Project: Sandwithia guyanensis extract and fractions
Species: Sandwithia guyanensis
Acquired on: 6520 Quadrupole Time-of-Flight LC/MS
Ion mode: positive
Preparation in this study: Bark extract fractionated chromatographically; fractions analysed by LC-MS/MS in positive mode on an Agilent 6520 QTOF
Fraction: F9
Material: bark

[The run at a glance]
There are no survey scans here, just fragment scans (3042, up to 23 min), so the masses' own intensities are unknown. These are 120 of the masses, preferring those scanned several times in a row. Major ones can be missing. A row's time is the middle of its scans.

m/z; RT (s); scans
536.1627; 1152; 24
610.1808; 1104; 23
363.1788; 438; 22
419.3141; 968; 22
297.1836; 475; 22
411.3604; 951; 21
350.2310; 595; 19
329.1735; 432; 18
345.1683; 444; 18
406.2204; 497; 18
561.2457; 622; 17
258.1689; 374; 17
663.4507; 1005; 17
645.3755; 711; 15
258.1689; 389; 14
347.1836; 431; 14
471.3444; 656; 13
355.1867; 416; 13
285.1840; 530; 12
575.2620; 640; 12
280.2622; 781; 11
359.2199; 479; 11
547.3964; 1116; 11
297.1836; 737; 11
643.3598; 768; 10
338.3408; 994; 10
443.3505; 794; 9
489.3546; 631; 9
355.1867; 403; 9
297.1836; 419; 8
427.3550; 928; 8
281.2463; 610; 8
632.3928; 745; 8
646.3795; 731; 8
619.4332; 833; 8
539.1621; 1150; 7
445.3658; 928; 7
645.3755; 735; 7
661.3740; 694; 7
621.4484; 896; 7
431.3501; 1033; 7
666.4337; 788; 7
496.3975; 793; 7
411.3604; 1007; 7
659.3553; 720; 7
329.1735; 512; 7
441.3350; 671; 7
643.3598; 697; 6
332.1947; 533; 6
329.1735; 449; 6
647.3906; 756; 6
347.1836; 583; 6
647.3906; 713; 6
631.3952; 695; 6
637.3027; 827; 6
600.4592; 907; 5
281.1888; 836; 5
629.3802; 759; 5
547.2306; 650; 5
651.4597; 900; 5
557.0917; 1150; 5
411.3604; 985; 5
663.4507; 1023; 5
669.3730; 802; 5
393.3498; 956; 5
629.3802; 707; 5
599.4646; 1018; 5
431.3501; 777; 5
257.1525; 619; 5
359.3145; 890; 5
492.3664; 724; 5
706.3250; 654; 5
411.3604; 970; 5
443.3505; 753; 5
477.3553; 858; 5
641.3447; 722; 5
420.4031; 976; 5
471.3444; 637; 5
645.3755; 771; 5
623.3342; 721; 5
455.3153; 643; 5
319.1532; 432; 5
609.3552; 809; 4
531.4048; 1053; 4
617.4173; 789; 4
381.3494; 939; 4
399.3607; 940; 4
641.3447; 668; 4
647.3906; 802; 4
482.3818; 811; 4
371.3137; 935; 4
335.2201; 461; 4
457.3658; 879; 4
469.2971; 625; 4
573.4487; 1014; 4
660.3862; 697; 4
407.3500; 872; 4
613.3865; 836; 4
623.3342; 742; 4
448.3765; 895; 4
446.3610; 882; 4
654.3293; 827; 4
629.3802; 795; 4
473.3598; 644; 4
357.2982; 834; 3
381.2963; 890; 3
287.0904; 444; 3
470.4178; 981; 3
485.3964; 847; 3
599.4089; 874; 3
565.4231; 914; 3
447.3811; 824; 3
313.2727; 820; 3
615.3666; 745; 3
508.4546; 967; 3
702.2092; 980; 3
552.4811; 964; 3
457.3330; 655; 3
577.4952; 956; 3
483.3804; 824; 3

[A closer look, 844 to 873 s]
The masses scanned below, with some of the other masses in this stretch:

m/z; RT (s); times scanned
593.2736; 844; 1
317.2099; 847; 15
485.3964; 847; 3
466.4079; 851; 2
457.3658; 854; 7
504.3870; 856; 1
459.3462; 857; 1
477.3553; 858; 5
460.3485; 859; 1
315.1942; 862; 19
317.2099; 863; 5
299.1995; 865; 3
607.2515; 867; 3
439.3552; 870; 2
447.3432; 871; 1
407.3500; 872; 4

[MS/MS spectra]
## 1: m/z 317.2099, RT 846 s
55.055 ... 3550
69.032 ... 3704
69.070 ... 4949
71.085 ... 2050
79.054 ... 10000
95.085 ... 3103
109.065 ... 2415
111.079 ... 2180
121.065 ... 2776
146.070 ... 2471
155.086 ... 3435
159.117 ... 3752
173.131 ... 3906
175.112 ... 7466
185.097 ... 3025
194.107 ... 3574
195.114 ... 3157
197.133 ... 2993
Composition C20H29O3+; not identified further.
Candidates, with the chance of each: 15-deoxy-PGJ2, CCCCCC=CC=C1C(=O)C=CC1CC=CCCCC(=O)O as [M+H]+ 5%; preclavulone lactone I, CCCCCC=CCC1C=CC(=O)C1CC=CC1CCC(=O)O1 as [M+H]+ 5%; PGD2 (LMFA03010004), CCCCCC(O)C=CC1C(=O)CC(O)C1CC=CCCCC(=O)O as [M+H-2H2O]+ 4%; something else 86%
Peak formulas, by exact mass: 197.133: C15H17+; 175.112: C12H15O+; 159.117: C12H15+; 155.086: C12H11+; 121.065: C8H9O+; 109.065: C7H9O+; 95.085: C7H11+; 79.054: C6H7+; 71.085: C5H11+; 69.070: C5H9+; 55.055: C4H7+

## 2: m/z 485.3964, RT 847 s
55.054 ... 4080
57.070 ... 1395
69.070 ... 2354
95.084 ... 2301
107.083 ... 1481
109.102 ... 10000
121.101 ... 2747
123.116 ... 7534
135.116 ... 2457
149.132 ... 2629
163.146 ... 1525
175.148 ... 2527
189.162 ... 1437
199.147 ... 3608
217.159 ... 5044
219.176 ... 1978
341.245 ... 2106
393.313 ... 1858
Composition C32H53O3+; not identified further. Class: Prenol lipids.
Peak formulas, by exact mass: 217.159: C15H21O+; 175.148: C13H19+; 149.132: C11H17+; 135.116: C10H15+; 123.116: C9H15+; 121.101: C9H13+; 109.102: C8H13+; 69.070: C5H9+; 57.070: C4H9+; 55.054: C4H7+

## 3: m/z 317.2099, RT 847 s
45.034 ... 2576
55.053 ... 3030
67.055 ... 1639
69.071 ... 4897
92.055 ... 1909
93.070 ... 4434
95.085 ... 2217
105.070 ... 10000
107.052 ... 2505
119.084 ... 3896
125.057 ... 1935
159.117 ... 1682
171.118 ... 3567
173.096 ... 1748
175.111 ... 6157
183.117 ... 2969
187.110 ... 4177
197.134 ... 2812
Composition C20H29O3+; not identified further.
Peak formulas, by exact mass: 183.117: C14H15+; 175.111: C12H15O+; 173.096: C12H13O+; 159.117: C12H15+; 105.070: C8H9+; 95.085: C7H11+; 93.070: C7H9+; 69.071: C5H9+; 67.055: C5H7+; 45.034: C2H5O+

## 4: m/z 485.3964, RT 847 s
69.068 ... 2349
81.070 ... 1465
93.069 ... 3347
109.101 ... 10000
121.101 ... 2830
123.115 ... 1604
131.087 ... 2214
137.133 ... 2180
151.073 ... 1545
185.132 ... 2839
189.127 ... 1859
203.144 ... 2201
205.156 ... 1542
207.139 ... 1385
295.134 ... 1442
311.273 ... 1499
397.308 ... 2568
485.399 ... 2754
Composition C32H53O3+; not identified further. Class: Prenol lipids.
Candidates for C32H54O4 [M+H-H2O]+, with the chance of each: CC(=O)OC1CC2C3(C)CCC(O)C(C)(C)C3CCC2(C)C2(C)CCC(C(C)(O)CCC=C(C)C)C12 29%; something else 71%
Peak formulas, by exact mass: 485.399: precursor; 311.273: C23H35+; 203.144: C14H19O+; 189.127: C13H17O+; 185.132: C14H17+; 137.133: C10H17+; 121.101: C9H13+; 109.101: C8H13+; 93.069: C7H9+; 81.070: C6H9+

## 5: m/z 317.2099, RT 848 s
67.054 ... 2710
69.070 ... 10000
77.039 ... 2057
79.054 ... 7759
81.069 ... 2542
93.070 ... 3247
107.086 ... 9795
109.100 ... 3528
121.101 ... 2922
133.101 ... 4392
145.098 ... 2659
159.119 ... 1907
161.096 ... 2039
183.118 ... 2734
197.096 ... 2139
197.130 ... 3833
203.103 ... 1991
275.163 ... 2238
Composition C20H29O3+; not identified further.
Candidates for C20H28O3 [M+H]+, with the chance of each: hydroxyretinoate, CC(C=CC1=C(C)C(O)CCC1(C)C)=CC=CC(C)=CC(=O)O 20%; C=C1CCC2C(C)(C)CCCC2(C)C1CC=C1CC(=O)OC1=O 5%; something else 75%
Peak formulas, by exact mass: 183.118: C14H15+; 161.096: C11H13O+; 133.101: C10H13+; 121.101: C9H13+; 107.086: C8H11+; 93.070: C7H9+; 81.069: C6H9+; 79.054: C6H7+; 77.039: C6H5+; 69.070: C5H9+; 67.054: C5H7+

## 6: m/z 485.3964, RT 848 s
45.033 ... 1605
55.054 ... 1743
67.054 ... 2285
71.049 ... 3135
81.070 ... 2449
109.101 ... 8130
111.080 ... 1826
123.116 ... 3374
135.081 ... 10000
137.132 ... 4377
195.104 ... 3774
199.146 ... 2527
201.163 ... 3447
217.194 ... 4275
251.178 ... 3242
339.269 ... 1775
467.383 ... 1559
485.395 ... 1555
Likely formula C32H52O3 ([M+H]+, ion C32H53O3+).
Peak formulas, by exact mass: 485.395: precursor; 339.269: C24H35O+; 251.178: C19H23+; 201.163: C15H21+; 137.132: C10H17+; 135.081: C9H11O+; 123.116: C9H15+; 111.080: C7H11O+; 109.101: C8H13+; 81.070: C6H9+; 71.049: C4H7O+; 67.054: C5H7+; 55.054: C4H7+; 45.033: C2H5O+

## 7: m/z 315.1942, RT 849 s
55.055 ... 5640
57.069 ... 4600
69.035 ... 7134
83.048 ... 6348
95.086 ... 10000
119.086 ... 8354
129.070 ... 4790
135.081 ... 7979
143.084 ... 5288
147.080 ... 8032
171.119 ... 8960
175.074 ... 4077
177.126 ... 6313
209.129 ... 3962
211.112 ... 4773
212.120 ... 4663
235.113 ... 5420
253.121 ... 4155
Composition C20H27O3+; not identified further.
Peak formulas, by exact mass: 212.120: C15H16O+•; 211.112: C15H15O+; 147.080: C10H11O+; 135.081: C9H11O+; 129.070: C10H9+; 119.086: C9H11+; 95.086: C7H11+; 57.069: C4H9+; 55.055: C4H7+

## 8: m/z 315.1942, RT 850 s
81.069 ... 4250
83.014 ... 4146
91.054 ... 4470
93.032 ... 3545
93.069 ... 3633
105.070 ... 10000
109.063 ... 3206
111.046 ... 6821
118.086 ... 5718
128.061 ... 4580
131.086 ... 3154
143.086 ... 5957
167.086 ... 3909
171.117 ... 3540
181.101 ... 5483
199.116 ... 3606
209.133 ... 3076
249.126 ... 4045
Composition C20H27O3+; not identified further.
Peak formulas, by exact mass: 209.133: C16H17+; 181.101: C14H13+; 171.117: C13H15+; 167.086: C13H11+; 143.086: C11H11+; 131.086: C10H11+; 128.061: C10H8+•; 105.070: C8H9+; 93.069: C7H9+; 91.054: C7H7+; 83.014: C4H3O2+; 81.069: C6H9+

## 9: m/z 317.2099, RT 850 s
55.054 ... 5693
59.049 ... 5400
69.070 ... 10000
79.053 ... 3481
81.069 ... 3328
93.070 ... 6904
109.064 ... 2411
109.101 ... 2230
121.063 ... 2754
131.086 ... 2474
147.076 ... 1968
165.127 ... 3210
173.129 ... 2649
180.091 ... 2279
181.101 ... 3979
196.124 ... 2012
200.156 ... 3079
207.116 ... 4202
Composition C20H29O3+; not identified further.
Candidates for C20H28O3 [M+H]+, with the chance of each: 5,6-epoxyretinoate, CC(C=CC12OC1(C)CCCC2(C)C)=CC=CC(C)=CC(=O)O 23%; hydroxyretinoate, CC(C=CC1=C(C)C(O)CCC1(C)C)=CC=CC(C)=CC(=O)O 4%; something else 73%
Peak formulas, by exact mass: 200.156: C15H20+•; 196.124: C15H16+•; 165.127: C11H17O+; 131.086: C10H11+; 109.101: C8H13+; 109.064: C7H9O+; 93.070: C7H9+; 81.069: C6H9+; 79.053: C6H7+; 69.070: C5H9+; 59.049: C3H7O+; 55.054: C4H7+

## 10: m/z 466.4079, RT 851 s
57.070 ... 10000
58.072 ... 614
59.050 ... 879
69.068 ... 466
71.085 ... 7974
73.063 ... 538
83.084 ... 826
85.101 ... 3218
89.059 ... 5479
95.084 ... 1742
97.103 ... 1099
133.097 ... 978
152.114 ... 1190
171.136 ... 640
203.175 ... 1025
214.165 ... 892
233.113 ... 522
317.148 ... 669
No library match. No confident formula. Fragments with one fitting formula: 133.097 C5H13N2O2+, 85.101 C6H13+, 71.085 C5H11+, 59.050 C3H7O+, 57.070 C4H9+.

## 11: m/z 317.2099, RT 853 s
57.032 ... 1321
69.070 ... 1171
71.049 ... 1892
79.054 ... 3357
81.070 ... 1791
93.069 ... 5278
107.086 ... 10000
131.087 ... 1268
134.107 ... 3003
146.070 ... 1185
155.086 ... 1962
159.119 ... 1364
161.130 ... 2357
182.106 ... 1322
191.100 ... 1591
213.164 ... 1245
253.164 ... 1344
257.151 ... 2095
Composition C20H29O3+; not identified further.
Candidates for C20H28O3 [M+H]+, with the chance of each: hydroxyretinoate, CC(C=CC1=C(C)C(O)CCC1(C)C)=CC=CC(C)=CC(=O)O 23%; something else 77%
Peak formulas, by exact mass: 213.164: C16H21+; 155.086: C12H11+; 107.086: C8H11+; 93.069: C7H9+; 81.070: C6H9+; 79.054: C6H7+; 71.049: C4H7O+; 69.070: C5H9+

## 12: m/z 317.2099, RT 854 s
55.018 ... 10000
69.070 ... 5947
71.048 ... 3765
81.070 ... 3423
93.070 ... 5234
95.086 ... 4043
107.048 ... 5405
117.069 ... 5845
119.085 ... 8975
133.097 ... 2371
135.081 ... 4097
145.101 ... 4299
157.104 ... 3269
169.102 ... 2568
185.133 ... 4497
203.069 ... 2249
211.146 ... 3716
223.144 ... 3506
Composition C20H29O3+; not identified further.
Candidates for C20H28O3 [M+H]+, with the chance of each: hydroxyretinoate, CC(C=CC1=C(C)C(O)CCC1(C)C)=CC=CC(C)=CC(=O)O 10%; 18-hydroxyretinoate, CC(C=CC1=C(CO)CCCC1(C)C)=CC=CC(C)=CC(=O)O 7%; something else 83%
Peak formulas, by exact mass: 185.133: C14H17+; 145.101: C11H13+; 135.081: C9H11O+; 119.085: C9H11+; 117.069: C9H9+; 95.086: C7H11+; 93.070: C7H9+; 81.070: C6H9+; 69.070: C5H9+; 55.018: C3H3O+

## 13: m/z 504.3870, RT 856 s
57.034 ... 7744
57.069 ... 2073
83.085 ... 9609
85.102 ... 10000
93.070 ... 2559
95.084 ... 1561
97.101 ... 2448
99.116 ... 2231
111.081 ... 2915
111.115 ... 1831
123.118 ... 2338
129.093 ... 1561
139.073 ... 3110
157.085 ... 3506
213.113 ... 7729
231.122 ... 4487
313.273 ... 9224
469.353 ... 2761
Likely formula C27H50O7 ([M+NH4]+, ion C27H54NO7+). Class: Glycerolipids.
Peak formulas, by exact mass: 469.353: C27H49O6+; 313.273: C19H37O3+; 213.113: C11H17O4+; 157.085: C8H13O3+; 111.081: C7H11O+; 99.116: C7H15+; 97.101: C7H13+; 93.070: C7H9+; 85.102: C6H13+; 83.085: C6H11+; 57.069: C4H9+; 57.034: C3H5O+

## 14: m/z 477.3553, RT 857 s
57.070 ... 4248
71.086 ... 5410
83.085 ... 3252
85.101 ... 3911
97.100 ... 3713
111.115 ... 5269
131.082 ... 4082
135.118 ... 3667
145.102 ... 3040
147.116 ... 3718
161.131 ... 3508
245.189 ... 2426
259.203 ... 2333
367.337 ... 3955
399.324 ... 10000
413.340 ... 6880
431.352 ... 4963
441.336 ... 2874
Composition C29H49O5+; not identified further.
Candidates for C29H48O5 [M+H]+, with the chance of each: CC(=O)OC1CCC(C)(C2CCC3(C)C(C(C)CCCC(C)C)CCC3C2CC(=O)O)C(=O)C1 13%; something else 87%
Peak formulas, by exact mass: 441.336: C29H45O3+; 431.352: C28H47O3+; 413.340: C28H45O2+; 399.324: C27H43O2+; 367.337: C27H43+; 245.189: C17H25O+; 145.102: C11H13+; 135.118: C10H15+; 97.100: C7H13+; 85.101: C6H13+; 83.085: C6H11+; 71.086: C5H11+; 57.070: C4H9+

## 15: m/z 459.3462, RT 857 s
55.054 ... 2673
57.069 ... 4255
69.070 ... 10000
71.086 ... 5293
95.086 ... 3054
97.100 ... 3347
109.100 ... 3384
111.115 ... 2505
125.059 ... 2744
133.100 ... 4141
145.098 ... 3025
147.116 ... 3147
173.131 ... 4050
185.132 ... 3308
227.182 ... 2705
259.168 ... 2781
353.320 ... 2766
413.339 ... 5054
Ion formula probably C29H47O4+.
Peak formulas, by exact mass: 353.320: C26H41+; 185.132: C14H17+; 147.116: C11H15+; 125.059: C7H9O2+; 97.100: C7H13+; 95.086: C7H11+; 71.086: C5H11+; 69.070: C5H9+; 57.069: C4H9+; 55.054: C4H7+

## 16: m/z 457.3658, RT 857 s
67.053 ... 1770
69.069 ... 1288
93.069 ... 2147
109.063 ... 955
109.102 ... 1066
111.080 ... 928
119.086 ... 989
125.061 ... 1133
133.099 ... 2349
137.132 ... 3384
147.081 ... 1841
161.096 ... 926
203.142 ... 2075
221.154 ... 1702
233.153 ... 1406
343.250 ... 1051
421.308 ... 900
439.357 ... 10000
Composition C30H49O3+; not identified further.
Peak formulas, by exact mass: 439.357: C30H47O2+; 233.153: C15H21O2+; 221.154: C14H21O2+; 203.142: C14H19O+; 161.096: C11H13O+; 147.081: C10H11O+; 137.132: C10H17+; 125.061: C7H9O2+; 119.086: C9H11+; 111.080: C7H11O+; 109.102: C8H13+; 93.069: C7H9+; 69.069: C5H9+

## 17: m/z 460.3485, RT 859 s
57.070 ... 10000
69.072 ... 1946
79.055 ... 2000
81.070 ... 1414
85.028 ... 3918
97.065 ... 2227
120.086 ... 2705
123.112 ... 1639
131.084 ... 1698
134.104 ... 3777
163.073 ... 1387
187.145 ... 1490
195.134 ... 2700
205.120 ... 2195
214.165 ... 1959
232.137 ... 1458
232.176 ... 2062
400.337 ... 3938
Ion formula probably C29H47O4+. What was isolated is the M+1 isotope of that ion.

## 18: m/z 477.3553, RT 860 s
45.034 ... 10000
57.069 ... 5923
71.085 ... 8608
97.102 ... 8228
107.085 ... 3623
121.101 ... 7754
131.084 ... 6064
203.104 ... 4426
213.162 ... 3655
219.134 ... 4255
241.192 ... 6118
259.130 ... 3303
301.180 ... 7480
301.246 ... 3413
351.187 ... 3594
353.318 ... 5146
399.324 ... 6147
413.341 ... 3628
Ion formula probably C29H49O5+.

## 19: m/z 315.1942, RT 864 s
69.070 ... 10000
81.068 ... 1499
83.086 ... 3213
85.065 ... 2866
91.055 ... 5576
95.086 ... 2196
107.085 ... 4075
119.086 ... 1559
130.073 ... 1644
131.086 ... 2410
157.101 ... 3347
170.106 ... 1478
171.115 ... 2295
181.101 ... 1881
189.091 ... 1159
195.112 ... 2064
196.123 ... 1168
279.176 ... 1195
Composition C20H27O3+; not identified further.
Candidates for C20H26O3 [M+H]+, with the chance of each: Jolkinolide A, CC1=C2C(=CC3C4(C)CCCC(C)(C)C4CCC34OC24)OC1=O 19%; something else 81%
Peak formulas, by exact mass: 189.091: C12H13O2+; 181.101: C14H13+; 157.101: C12H13+; 131.086: C10H11+; 119.086: C9H11+; 107.085: C8H11+; 95.086: C7H11+; 91.055: C7H7+; 85.065: C5H9O+; 83.086: C6H11+; 69.070: C5H9+

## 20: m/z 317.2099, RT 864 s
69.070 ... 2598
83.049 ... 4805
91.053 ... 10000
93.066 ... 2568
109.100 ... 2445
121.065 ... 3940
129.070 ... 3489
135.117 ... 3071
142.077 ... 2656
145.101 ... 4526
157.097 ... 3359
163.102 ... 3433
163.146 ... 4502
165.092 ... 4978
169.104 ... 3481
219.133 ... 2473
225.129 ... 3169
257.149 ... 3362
Composition C20H29O3+; not identified further.

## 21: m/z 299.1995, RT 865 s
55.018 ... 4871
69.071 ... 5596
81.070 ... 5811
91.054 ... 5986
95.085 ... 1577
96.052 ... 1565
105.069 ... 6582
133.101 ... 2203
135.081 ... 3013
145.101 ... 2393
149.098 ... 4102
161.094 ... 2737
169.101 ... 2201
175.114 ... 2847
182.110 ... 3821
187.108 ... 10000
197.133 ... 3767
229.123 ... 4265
Composition C20H27O2+; not identified further.
Candidates for C20H26O2 [M+H]+, with the chance of each: Norethynodrel, C#CC1(O)CCC2C3CCC4=C(CCC(=O)C4)C3CCC21C 16%; C=CC1(C)CCC2=C(C1)C(=O)CC1C(C)(C)C(=O)C=CC21C 8%; C=CC1(C)CCC2C(=CCC3C(C)(C)C(=O)C=CC23C)C1=O 6%; C=CC1(C)C2C(=O)C=C3C4(C)CCC(=O)C(C)(C)C4CCC321 3%; 4-oxoretinal, CC(C=CC=C(C)C=CC1=C(C)C(=O)CCC1(C)C)=CC=O 3%; something else 64%
Peak formulas, by exact mass: 229.123: C15H17O2+; 197.133: C15H17+; 182.110: C14H14+•; 169.101: C13H13+; 145.101: C11H13+; 135.081: C9H11O+; 133.101: C10H13+; 105.069: C8H9+; 95.085: C7H11+; 91.054: C7H7+; 81.070: C6H9+; 69.071: C5H9+; 55.018: C3H3O+

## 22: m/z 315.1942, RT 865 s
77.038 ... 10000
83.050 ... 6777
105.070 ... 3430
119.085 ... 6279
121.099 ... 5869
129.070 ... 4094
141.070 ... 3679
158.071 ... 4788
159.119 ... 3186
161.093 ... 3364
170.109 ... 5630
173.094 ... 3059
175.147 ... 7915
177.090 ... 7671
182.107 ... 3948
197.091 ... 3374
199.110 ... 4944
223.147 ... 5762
Composition C20H27O3+; not identified further.

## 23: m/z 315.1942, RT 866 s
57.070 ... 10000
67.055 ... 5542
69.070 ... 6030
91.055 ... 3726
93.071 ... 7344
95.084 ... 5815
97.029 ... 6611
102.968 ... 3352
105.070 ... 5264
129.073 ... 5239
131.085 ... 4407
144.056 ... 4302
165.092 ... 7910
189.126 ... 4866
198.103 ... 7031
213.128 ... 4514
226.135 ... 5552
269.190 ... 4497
Composition C20H27O3+; not identified further.
Peak formulas, by exact mass: 269.190: C19H25O+; 226.135: C16H18O+•; 213.128: C15H17O+; 198.103: C14H14O+•; 165.092: C10H13O2+; 144.056: C10H8O+•; 131.085: C10H11+; 105.070: C8H9+; 97.029: C5H5O2+; 91.055: C7H7+; 69.070: C5H9+; 67.055: C5H7+; 57.070: C4H9+

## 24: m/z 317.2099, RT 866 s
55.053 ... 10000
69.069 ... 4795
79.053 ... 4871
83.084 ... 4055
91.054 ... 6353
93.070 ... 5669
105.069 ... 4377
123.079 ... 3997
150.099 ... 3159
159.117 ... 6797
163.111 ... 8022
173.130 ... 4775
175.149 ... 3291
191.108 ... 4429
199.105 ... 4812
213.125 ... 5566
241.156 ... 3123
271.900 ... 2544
Composition C20H29O3+; not identified further.

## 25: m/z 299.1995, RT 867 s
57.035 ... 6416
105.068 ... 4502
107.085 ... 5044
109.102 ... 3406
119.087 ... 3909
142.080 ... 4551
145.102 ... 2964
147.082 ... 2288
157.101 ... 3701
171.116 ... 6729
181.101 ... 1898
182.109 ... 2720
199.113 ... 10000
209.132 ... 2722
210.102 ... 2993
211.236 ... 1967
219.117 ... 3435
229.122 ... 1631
Ion formula probably C20H27O2+.

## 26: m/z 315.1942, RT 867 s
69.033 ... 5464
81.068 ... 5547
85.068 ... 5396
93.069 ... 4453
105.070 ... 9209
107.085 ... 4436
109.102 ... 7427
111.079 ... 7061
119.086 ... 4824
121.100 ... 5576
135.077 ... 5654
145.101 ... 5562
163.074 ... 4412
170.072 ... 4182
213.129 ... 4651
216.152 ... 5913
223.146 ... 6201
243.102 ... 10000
Composition C20H27O3+; not identified further.

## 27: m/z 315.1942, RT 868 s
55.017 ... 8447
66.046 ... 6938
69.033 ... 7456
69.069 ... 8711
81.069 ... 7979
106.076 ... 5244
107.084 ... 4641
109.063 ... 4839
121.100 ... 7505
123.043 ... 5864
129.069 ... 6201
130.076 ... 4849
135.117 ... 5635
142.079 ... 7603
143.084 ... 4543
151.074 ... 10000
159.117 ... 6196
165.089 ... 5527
Composition C20H27O3+; not identified further.

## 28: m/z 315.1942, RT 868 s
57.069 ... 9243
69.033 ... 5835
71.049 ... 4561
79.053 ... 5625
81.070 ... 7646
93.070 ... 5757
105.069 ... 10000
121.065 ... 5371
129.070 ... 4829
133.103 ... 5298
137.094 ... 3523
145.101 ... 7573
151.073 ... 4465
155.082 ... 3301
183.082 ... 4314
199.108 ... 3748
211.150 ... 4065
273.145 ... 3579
Composition C20H27O3+; not identified further.
Peak formulas, by exact mass: 145.101: C11H13+; 129.070: C10H9+; 121.065: C8H9O+; 105.069: C8H9+; 93.070: C7H9+; 81.070: C6H9+; 71.049: C4H7O+; 69.033: C4H5O+; 57.069: C4H9+

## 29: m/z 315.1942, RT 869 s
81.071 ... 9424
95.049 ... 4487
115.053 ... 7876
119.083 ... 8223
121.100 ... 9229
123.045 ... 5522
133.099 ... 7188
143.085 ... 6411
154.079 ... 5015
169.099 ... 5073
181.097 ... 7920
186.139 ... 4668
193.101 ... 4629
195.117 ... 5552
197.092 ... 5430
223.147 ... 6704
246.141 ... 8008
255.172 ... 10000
Composition C20H27O3+; not identified further.

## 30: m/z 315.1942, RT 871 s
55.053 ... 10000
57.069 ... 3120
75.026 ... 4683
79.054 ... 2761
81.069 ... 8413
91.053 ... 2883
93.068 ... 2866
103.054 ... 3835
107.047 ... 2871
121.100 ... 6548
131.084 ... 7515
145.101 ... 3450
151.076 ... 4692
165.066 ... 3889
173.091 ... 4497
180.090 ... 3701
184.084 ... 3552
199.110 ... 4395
Composition C20H27O3+; not identified further.

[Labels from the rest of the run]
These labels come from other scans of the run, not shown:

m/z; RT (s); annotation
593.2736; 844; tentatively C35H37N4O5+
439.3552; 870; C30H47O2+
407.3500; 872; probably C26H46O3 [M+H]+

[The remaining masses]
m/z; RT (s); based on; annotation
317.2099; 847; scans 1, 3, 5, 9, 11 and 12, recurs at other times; C20H29O3+ (perhaps background, or a peak's tail)
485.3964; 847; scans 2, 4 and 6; probably C32H52O3 [M+H]+
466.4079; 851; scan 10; unknown
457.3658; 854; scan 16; C30H49O3+
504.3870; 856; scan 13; probably C27H50O7 [M+NH4]+
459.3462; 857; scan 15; tentatively C29H47O4+
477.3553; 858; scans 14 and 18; C29H49O5+
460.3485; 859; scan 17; perhaps an isotope peak of C29H47O4+
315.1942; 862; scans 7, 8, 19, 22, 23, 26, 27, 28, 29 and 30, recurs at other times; C20H27O3+ (perhaps background, or a peak's tail)
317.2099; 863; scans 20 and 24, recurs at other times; probably C20H29O3+ (perhaps background, or a peak's tail)
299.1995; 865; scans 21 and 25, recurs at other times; C20H27O2+ (perhaps background, or a peak's tail)
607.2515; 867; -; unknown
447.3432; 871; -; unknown